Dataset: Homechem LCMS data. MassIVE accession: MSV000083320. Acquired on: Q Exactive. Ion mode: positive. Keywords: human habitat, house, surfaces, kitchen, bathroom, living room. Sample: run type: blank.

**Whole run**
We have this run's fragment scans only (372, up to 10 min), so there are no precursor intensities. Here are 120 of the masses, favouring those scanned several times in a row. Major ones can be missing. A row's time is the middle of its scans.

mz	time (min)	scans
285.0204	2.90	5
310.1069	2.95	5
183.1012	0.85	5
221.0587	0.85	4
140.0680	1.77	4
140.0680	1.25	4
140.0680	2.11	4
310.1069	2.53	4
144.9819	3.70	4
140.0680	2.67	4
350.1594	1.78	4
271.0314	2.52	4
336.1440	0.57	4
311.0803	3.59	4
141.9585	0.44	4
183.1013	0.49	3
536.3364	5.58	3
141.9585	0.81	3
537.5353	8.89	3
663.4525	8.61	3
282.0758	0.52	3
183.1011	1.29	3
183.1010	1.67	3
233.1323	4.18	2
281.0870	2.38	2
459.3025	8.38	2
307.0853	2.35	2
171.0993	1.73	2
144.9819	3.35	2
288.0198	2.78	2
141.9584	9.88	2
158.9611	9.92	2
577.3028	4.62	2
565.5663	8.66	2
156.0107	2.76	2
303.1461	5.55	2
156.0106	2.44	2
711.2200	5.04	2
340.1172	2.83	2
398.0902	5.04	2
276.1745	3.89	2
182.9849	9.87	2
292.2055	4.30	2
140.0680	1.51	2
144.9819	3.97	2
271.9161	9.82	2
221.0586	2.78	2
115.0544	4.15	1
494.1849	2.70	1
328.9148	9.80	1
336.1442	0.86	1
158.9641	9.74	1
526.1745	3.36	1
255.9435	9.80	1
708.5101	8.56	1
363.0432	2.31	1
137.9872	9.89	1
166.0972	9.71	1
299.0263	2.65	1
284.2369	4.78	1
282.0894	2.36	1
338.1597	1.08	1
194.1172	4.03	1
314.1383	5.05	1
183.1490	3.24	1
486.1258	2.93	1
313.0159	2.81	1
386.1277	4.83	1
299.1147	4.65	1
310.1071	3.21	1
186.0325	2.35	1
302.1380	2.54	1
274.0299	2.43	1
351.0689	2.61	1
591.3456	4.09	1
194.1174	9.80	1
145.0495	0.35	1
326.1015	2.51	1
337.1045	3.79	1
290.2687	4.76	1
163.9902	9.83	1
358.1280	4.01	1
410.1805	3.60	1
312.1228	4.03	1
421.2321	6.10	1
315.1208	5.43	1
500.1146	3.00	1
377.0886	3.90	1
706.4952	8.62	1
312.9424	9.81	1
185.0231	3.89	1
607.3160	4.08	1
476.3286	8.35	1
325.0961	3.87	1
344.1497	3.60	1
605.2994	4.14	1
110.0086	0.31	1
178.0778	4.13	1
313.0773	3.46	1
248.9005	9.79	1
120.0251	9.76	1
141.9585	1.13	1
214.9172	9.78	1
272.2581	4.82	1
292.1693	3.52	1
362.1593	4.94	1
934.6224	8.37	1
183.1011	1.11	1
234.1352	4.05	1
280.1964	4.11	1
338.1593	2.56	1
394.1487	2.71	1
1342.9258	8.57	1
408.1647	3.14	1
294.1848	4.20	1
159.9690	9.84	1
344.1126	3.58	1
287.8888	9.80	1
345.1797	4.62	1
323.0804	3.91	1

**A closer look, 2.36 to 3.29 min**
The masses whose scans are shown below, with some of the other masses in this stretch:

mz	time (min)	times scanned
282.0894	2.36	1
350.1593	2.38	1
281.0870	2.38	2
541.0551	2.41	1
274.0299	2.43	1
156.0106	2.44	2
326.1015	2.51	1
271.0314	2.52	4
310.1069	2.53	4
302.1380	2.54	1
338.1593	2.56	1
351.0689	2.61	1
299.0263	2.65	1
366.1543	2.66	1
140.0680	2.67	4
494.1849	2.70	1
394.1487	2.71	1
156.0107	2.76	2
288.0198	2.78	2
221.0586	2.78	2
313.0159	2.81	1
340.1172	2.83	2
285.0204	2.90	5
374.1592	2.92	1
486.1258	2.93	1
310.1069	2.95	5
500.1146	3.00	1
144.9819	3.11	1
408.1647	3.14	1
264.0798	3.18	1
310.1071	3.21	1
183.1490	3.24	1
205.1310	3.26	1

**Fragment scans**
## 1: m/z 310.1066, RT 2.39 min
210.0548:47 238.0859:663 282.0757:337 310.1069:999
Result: Tentative composition C18H16NO4+.
Assigned peaks: 210.0548: C13H8NO2+ (loss of C5H8O2) | 238.0859: C15H12NO2+ (loss of C3H4O2) | 282.0757: C16H12NO4+ (loss of C2H4) | 310.1069: C18H16NO4+ precursor

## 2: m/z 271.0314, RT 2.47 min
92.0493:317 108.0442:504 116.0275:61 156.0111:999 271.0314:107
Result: Neutral formula C9H10N4O2S2 ([M+H]+); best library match sulfamethizole, SMILES Cc1nnc(NS(=O)(=O)c2ccc(N)cc2)s1.
Assigned peaks: 92.0493: C6H6N+ (loss of C3H5N3O2S2) | 108.0442: C6H6NO+ (loss of C3H5N3OS2) | 116.0275: C3H6N3S+ (loss of C6H5NO2S) | 156.0111: C6H6NO2S+ (loss of C3H5N3S) | 271.0314: C9H11N4O2S2+ precursor

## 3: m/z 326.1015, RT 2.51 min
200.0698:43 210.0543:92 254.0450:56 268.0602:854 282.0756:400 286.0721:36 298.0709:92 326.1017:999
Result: Composition C18H16NO5+; not identified further.
Assigned peaks: 200.0698: C12H10NO2+ (loss of C6H6O3) | 210.0543: C13H8NO2+ (loss of C5H8O3) | 254.0450: C14H8NO4+ (loss of C4H8O) | 268.0602: C15H10NO4+ (loss of C3H6O) | 282.0756: C16H12NO4+ (loss of C2H4O) | 298.0709: C16H12NO5+ (loss of C2H4) | 326.1017: C18H16NO5+ precursor

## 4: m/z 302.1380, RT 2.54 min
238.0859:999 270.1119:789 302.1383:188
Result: Tentative composition C17H20NO4+.
Ranked candidates for C17H19NO4 [M+H]+: COC(=O)C1=C(C)NC(C)=C(C(=O)OC)C1c1ccccc1: 0.07 | CCc1ccc(C2C(C(=O)OC)=CNC=C2C(=O)OC)cc1: 0.04 | none of these: 0.89
Assigned peaks: 238.0859: C15H12NO2+ | 270.1119: C16H16NO3+ (loss of CH4O) | 302.1383: C17H20NO4+ precursor

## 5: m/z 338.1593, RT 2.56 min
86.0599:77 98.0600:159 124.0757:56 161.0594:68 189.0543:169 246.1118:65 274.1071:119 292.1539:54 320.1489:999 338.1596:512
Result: Ion C17H24NO6+, likely [M+H]+ of C17H23NO6; structure open.
Assigned peaks: 86.0599: C4H8NO+ | 98.0600: C5H8NO+ | 124.0757: C7H10NO+ | 161.0594: C10H9O2+ (loss of C7H15NO4) | 189.0543: C11H9O3+ (loss of C6H15NO3) | 246.1118: C14H16NO3+ (loss of C3H8O3) | 274.1071: C15H16NO4+ | 292.1539: C16H22NO4+ (loss of CH2O2) | 320.1489: C17H22NO5+ (loss of H2O) | 338.1596: C17H24NO6+ precursor

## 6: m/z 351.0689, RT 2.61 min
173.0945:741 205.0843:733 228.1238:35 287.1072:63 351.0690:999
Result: No confident formula. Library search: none.

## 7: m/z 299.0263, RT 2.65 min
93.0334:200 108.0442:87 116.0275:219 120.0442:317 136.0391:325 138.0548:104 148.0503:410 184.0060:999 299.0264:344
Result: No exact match. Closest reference: sulfamethizole, Cc1nnc(NS(=O)(=O)c2ccc(N)cc2)s1 ([M+H]+ 271.0318), shifted by +27.9949 (+CO). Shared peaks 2, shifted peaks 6. So [M+H]+ of C10H10N4O3S2. The link is tentative.
Assigned peaks: 93.0334: C6H5O+ | 108.0442: C6H6NO+ (loss of C4H5N3O2S2) | 116.0275: C3H6N3S+ (loss of C7H5NO3S) | 120.0442: C7H6NO+ (loss of C3H5N3O2S2) | 136.0391: C7H6NO2+ (loss of C3H5N3OS2) | 138.0548: C7H8NO2+ (loss of C3H3N3OS2) | 148.0503: C7H6N3O+ (loss of C3H5NO2S2) | 184.0060: C7H6NO3S+ (loss of C3H5N3S) | 299.0264: C10H11N4O3S2+ precursor

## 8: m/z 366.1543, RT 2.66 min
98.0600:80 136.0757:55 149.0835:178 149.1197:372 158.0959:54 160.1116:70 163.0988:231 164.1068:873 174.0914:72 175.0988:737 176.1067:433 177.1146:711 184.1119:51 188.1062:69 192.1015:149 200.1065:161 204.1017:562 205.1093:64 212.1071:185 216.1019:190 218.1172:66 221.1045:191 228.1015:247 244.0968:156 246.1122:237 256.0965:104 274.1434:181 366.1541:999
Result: Tentative composition C18H24NO7+.
Assigned peaks: 98.0600: C5H8NO+ | 136.0757: C8H10NO+ | 149.0835: C9H11NO+• | 149.1197: C10H15N+• | 158.0959: C11H12N+ | 160.1116: C11H14N+ | 163.0988: C10H13NO+• | 164.1068: C10H14NO+ | 174.0914: C11H12NO+ (loss of C7H12O6) | 175.0988: C11H13NO+• | 176.1067: C11H14NO+ (loss of C7H10O6) | 177.1146: C11H15NO+• | 184.1119: C13H14N+ (loss of C5H10O7) | 188.1062: C12H14NO+ (loss of C6H10O6) | 192.1015: C11H14NO2+ (loss of C7H10O5) | 200.1065: C13H14NO+ (loss of C5H10O6) | 204.1017: C12H14NO2+ (loss of C6H10O5) | 212.1071: C14H14NO+ (loss of C4H10O6) | 216.1019: C13H14NO2+ (loss of C5H10O5) | 218.1172: C13H16NO2+ (loss of C5H8O5) | 221.1045: C12H15NO3+• | 228.1015: C14H14NO2+ (loss of C4H10O5) | 244.0968: C14H14NO3+ (loss of C4H10O4) | 246.1122: C14H16NO3+ (loss of C4H8O4) | 256.0965: C15H14NO3+ | 274.1434: C16H20NO3+ (loss of C2H4O4) | 366.1541: C18H24NO7+ precursor

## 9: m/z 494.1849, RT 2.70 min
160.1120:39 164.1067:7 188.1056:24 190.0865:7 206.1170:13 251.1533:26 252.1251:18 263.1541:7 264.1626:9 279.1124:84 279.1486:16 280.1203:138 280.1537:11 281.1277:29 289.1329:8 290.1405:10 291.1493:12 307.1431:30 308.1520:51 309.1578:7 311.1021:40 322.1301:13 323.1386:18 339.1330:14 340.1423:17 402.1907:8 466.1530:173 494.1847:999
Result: Tentative composition C25H28N5O4S+.
Ranked candidates for C25H27N5O4S [M+H]+: CCN(CC)c1ccc2cc(Nc3ccc(S(=O)(=O)Nc4nc(C)cc(C)n4)cc3)c(=O)oc2c1 (in silico): 0.11 | none of these: 0.89
Assigned peaks: 160.1120: C11H14N+ | 164.1067: C10H14NO+ | 188.1056: C10H12N4+• | 190.0865: C11H12NO2+ | 206.1170: C12H16NO2+ | 280.1537: C15H22NO4+ | 291.1493: C19H19N2O+ | 308.1520: C19H20N2O2+• | 311.1021: C17H15N2O4+ (loss of C8H13N3S) | 322.1301: C17H16N5O2+ (loss of C8H12O2S) | 323.1386: C19H19N2O3+ (loss of C6H9N3OS) | 339.1330: C19H19N2O4+ (loss of C6H9N3S) | 340.1423: C14H22N5O3S+ (loss of C11H6O) | 402.1907: C23H24N5O2+ (loss of C2H4O2S) | 466.1530: C23H24N5O4S+ (loss of C2H4) | 494.1847: C25H28N5O4S+ precursor

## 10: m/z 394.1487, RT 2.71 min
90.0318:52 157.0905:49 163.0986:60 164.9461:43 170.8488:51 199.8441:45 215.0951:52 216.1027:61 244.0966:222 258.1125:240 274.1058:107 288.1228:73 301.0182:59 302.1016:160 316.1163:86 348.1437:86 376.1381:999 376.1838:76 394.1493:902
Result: Tentative composition C19H24NO8+.
Assigned peaks: 244.0966: C14H14NO3+ (loss of C5H10O5) | 258.1125: C15H16NO3+ (loss of C4H8O5) | 288.1228: C16H18NO4+ (loss of C3H6O4) | 302.1016: C16H16NO5+ (loss of C3H8O3) | 348.1437: C18H22NO6+ (loss of CH2O2) | 376.1381: C19H22NO7+ (loss of H2O) | 394.1493: C19H24NO8+ precursor

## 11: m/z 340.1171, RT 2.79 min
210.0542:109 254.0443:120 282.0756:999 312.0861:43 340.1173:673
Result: Tentative composition C19H18NO5+.
Assigned peaks: 210.0542: C13H8NO2+ (loss of C6H10O3) | 254.0443: C14H8NO4+ (loss of C5H10O) | 282.0756: C16H12NO4+ (loss of C3H6O) | 312.0861: C17H14NO5+ (loss of C2H4) | 340.1173: C19H18NO5+ precursor

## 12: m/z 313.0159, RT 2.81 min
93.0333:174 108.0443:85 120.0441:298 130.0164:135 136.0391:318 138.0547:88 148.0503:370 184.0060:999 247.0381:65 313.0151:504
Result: Ion C11H10ClN4O3S+, likely [M+H]+ of C11H9ClN4O3S; structure open. Likely class: Benzene and substituted derivatives.
Ranked candidates for C11H9ClN4O3S [M+H]+: N-[4-[(6-chloropyridazin-3-yl)sulfamoyl]phenyl]formamide, O=CNc1ccc(S(=O)(=O)Nc2ccc(Cl)nn2)cc1 (in silico): 0.23 | none of these: 0.77
Assigned peaks: 93.0333: C6H5O+ | 108.0443: C6H6NO+ | 120.0441: C7H6NO+ (loss of C4H4ClN3O2S) | 130.0164: C4H5ClN3+ (loss of C7H5NO3S) | 136.0391: C7H6NO2+ (loss of C4H4ClN3OS) | 138.0547: C7H8NO2+ (loss of C4H2ClN3OS) | 148.0503: C7H6N3O+ (loss of C4H4ClNO2S) | 184.0060: C7H6NO3S+ (loss of C4H4ClN3) | 247.0381: C11H8ClN4O+ (loss of H2O2S) | 313.0151: C11H10ClN4O3S+ precursor

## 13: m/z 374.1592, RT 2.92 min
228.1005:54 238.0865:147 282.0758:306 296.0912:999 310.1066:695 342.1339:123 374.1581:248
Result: Ion C20H24NO6+, likely [M+H]+ of C20H23NO6; structure open.
Assigned peaks: 238.0865: C15H12NO2+ (loss of C5H12O4) | 296.0912: C17H14NO4+ | 310.1066: C18H16NO4+ | 342.1339: C19H20NO5+ (loss of CH4O) | 374.1581: C20H24NO6+ precursor

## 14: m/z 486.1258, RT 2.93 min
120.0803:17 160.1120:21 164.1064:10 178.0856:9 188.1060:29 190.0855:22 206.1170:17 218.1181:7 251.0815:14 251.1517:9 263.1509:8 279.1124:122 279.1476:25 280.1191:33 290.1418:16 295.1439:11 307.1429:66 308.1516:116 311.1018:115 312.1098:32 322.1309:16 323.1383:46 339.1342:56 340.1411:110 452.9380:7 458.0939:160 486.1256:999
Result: Neutral losses: C2H4 to 458.0939. Small ions: 164.1064 C10H14NO+, 160.1120 C11H14N+, 120.0803 C8H10N+. No confident formula. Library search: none.

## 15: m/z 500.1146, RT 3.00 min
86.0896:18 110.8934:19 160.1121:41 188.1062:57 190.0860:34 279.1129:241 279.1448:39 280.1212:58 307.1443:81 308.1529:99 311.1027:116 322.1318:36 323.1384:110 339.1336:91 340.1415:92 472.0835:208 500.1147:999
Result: Neutral losses: C2H4 to 472.0835. Small ions: 160.1121 C11H14N+. No confident formula. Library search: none.

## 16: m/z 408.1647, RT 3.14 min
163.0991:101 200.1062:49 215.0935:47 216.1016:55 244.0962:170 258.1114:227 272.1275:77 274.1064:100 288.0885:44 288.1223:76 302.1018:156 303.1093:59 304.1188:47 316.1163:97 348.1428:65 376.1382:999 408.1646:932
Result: Neutral losses: CH4O to 376.1382. Ranked ion formulas (unconfirmed): C20H26NO8+, score 0.87. If C20H26NO8+: peaks explained: 376.1382 C19H22NO7+, 348.1428 C18H22NO6+, 302.1018 C16H16NO5+, 288.1223 C16H18NO4+, 274.1064 C15H16NO4+, 272.1275 C16H18NO3+, 258.1114 C15H16NO3+, 244.0962 C14H14NO3+, 216.1016 C13H14NO2+, 200.1062 C13H14NO+. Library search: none.

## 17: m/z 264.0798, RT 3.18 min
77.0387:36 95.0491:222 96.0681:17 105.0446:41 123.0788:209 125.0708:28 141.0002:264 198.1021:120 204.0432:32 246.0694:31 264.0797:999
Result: Likely N-(4,6-dimethylpyrimidin-2-yl)benzenesulfonamide, Cc1cc(C)nc(NS(=O)(=O)c2ccccc2)n1 (C12H13N3O2S, [M+H]+). Likely class: Benzene and substituted derivatives.
Ranked candidates for C12H13N3O2S [M+H]+: N-(4,6-dimethylpyrimidin-2-yl)benzenesulfonamide, Cc1cc(C)nc(NS(=O)(=O)c2ccccc2)n1: 0.76 | none of these: 0.24
Assigned peaks: 77.0387: C6H5+ phenyl | 95.0491: C6H7O+ (loss of C6H7N3OS) | 105.0446: C6H5N2+ (loss of C6H9NO2S) | 123.0788: C6H9N3+• | 125.0708: C6H9N2O+ (loss of C6H5NOS) | 141.0002: C6H5O2S+ (loss of C6H9N3) | 198.1021: C12H12N3+ (loss of H2O2S) | 246.0694: C12H12N3OS+ (loss of H2O) | 264.0797: C12H14N3O2S+ precursor

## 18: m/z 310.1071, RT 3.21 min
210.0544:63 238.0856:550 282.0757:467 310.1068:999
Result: Composition C18H16NO4+; not identified further.
Ranked candidates for C18H15NO4 [M+H]+: ethyl 4-(1,3-dioxo-4H-isoquinolin-2-yl)benzoate, CCOC(=O)c1ccc(N2C(=O)Cc3ccccc3C2=O)cc1: 0.08 | ethyl 2-(4-hydroxyphenyl)-4-oxoquinoline-1-carboxylate, CCOC(=O)n1c(-c2ccc(O)cc2)cc(=O)c2ccccc21: 0.03 | ethyl N-(2-oxo-3-phenylchromen-7-yl)carbamate, CCOC(=O)Nc1ccc2cc(-c3ccccc3)c(=O)oc2c1: 0.03 | none of these: 0.86
Assigned peaks: 210.0544: C13H8NO2+ (loss of C5H8O2) | 238.0856: C15H12NO2+ (loss of C3H4O2) | 282.0757: C16H12NO4+ (loss of C2H4) | 310.1068: C18H16NO4+ precursor

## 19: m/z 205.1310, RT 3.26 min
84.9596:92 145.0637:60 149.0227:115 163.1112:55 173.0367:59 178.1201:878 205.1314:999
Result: Ion C10H18N2NaO+, likely [M+Na]+ of C10H18N2O; structure open. This ion alone may not settle the call.
Assigned peaks: 178.1201: C9H17NNaO+ (loss of HCN) | 205.1314: C10H18N2NaO+ precursor

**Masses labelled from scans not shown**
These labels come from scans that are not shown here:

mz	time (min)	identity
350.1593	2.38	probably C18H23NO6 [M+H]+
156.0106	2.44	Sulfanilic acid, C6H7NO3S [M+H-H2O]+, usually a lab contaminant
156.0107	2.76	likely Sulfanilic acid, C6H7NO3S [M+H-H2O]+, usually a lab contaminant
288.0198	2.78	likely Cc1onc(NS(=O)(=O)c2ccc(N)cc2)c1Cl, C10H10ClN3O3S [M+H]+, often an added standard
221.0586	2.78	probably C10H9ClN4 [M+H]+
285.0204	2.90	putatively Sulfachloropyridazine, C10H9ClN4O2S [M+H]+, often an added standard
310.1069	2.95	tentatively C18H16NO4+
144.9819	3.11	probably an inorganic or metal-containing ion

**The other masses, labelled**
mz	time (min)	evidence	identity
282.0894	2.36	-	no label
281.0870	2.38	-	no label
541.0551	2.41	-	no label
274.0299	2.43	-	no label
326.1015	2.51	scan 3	C18H16NO5+
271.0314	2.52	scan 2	putatively sulfamethizole, C9H10N4O2S2 [M+H]+, often an added standard
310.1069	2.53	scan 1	tentatively C18H16NO4+
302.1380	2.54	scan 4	tentatively C17H20NO4+
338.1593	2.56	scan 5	probably C17H23NO6 [M+H]+
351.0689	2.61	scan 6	no label
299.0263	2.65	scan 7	probably C10H10N4O3S2 [M+H]+
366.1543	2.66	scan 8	tentatively C18H24NO7+
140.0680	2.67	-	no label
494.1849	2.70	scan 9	tentatively C25H28N5O4S+
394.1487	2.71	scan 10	tentatively C19H24NO8+
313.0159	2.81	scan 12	probably C11H9ClN4O3S [M+H]+
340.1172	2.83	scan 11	tentatively C19H18NO5+
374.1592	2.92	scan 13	probably C20H23NO6 [M+H]+
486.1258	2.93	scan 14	no label
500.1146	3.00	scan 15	no label
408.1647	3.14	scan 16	no label
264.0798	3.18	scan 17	likely N-(4,6-dimethylpyrimidin-2-yl)benzenesulfonamide, C12H13N3O2S [M+H]+, often an added standard
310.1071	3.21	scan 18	C18H16NO4+
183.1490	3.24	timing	probably [M+H]+ of the molecule that gives 205.1310 (C10H18N2O)
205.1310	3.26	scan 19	probably C10H18N2O [M+Na]+

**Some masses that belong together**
- At 3.26 min, 2 masses probably come from one molecule, C10H18N2O: 205.1310 [M+Na]+ and 183.1490 [M+H]+.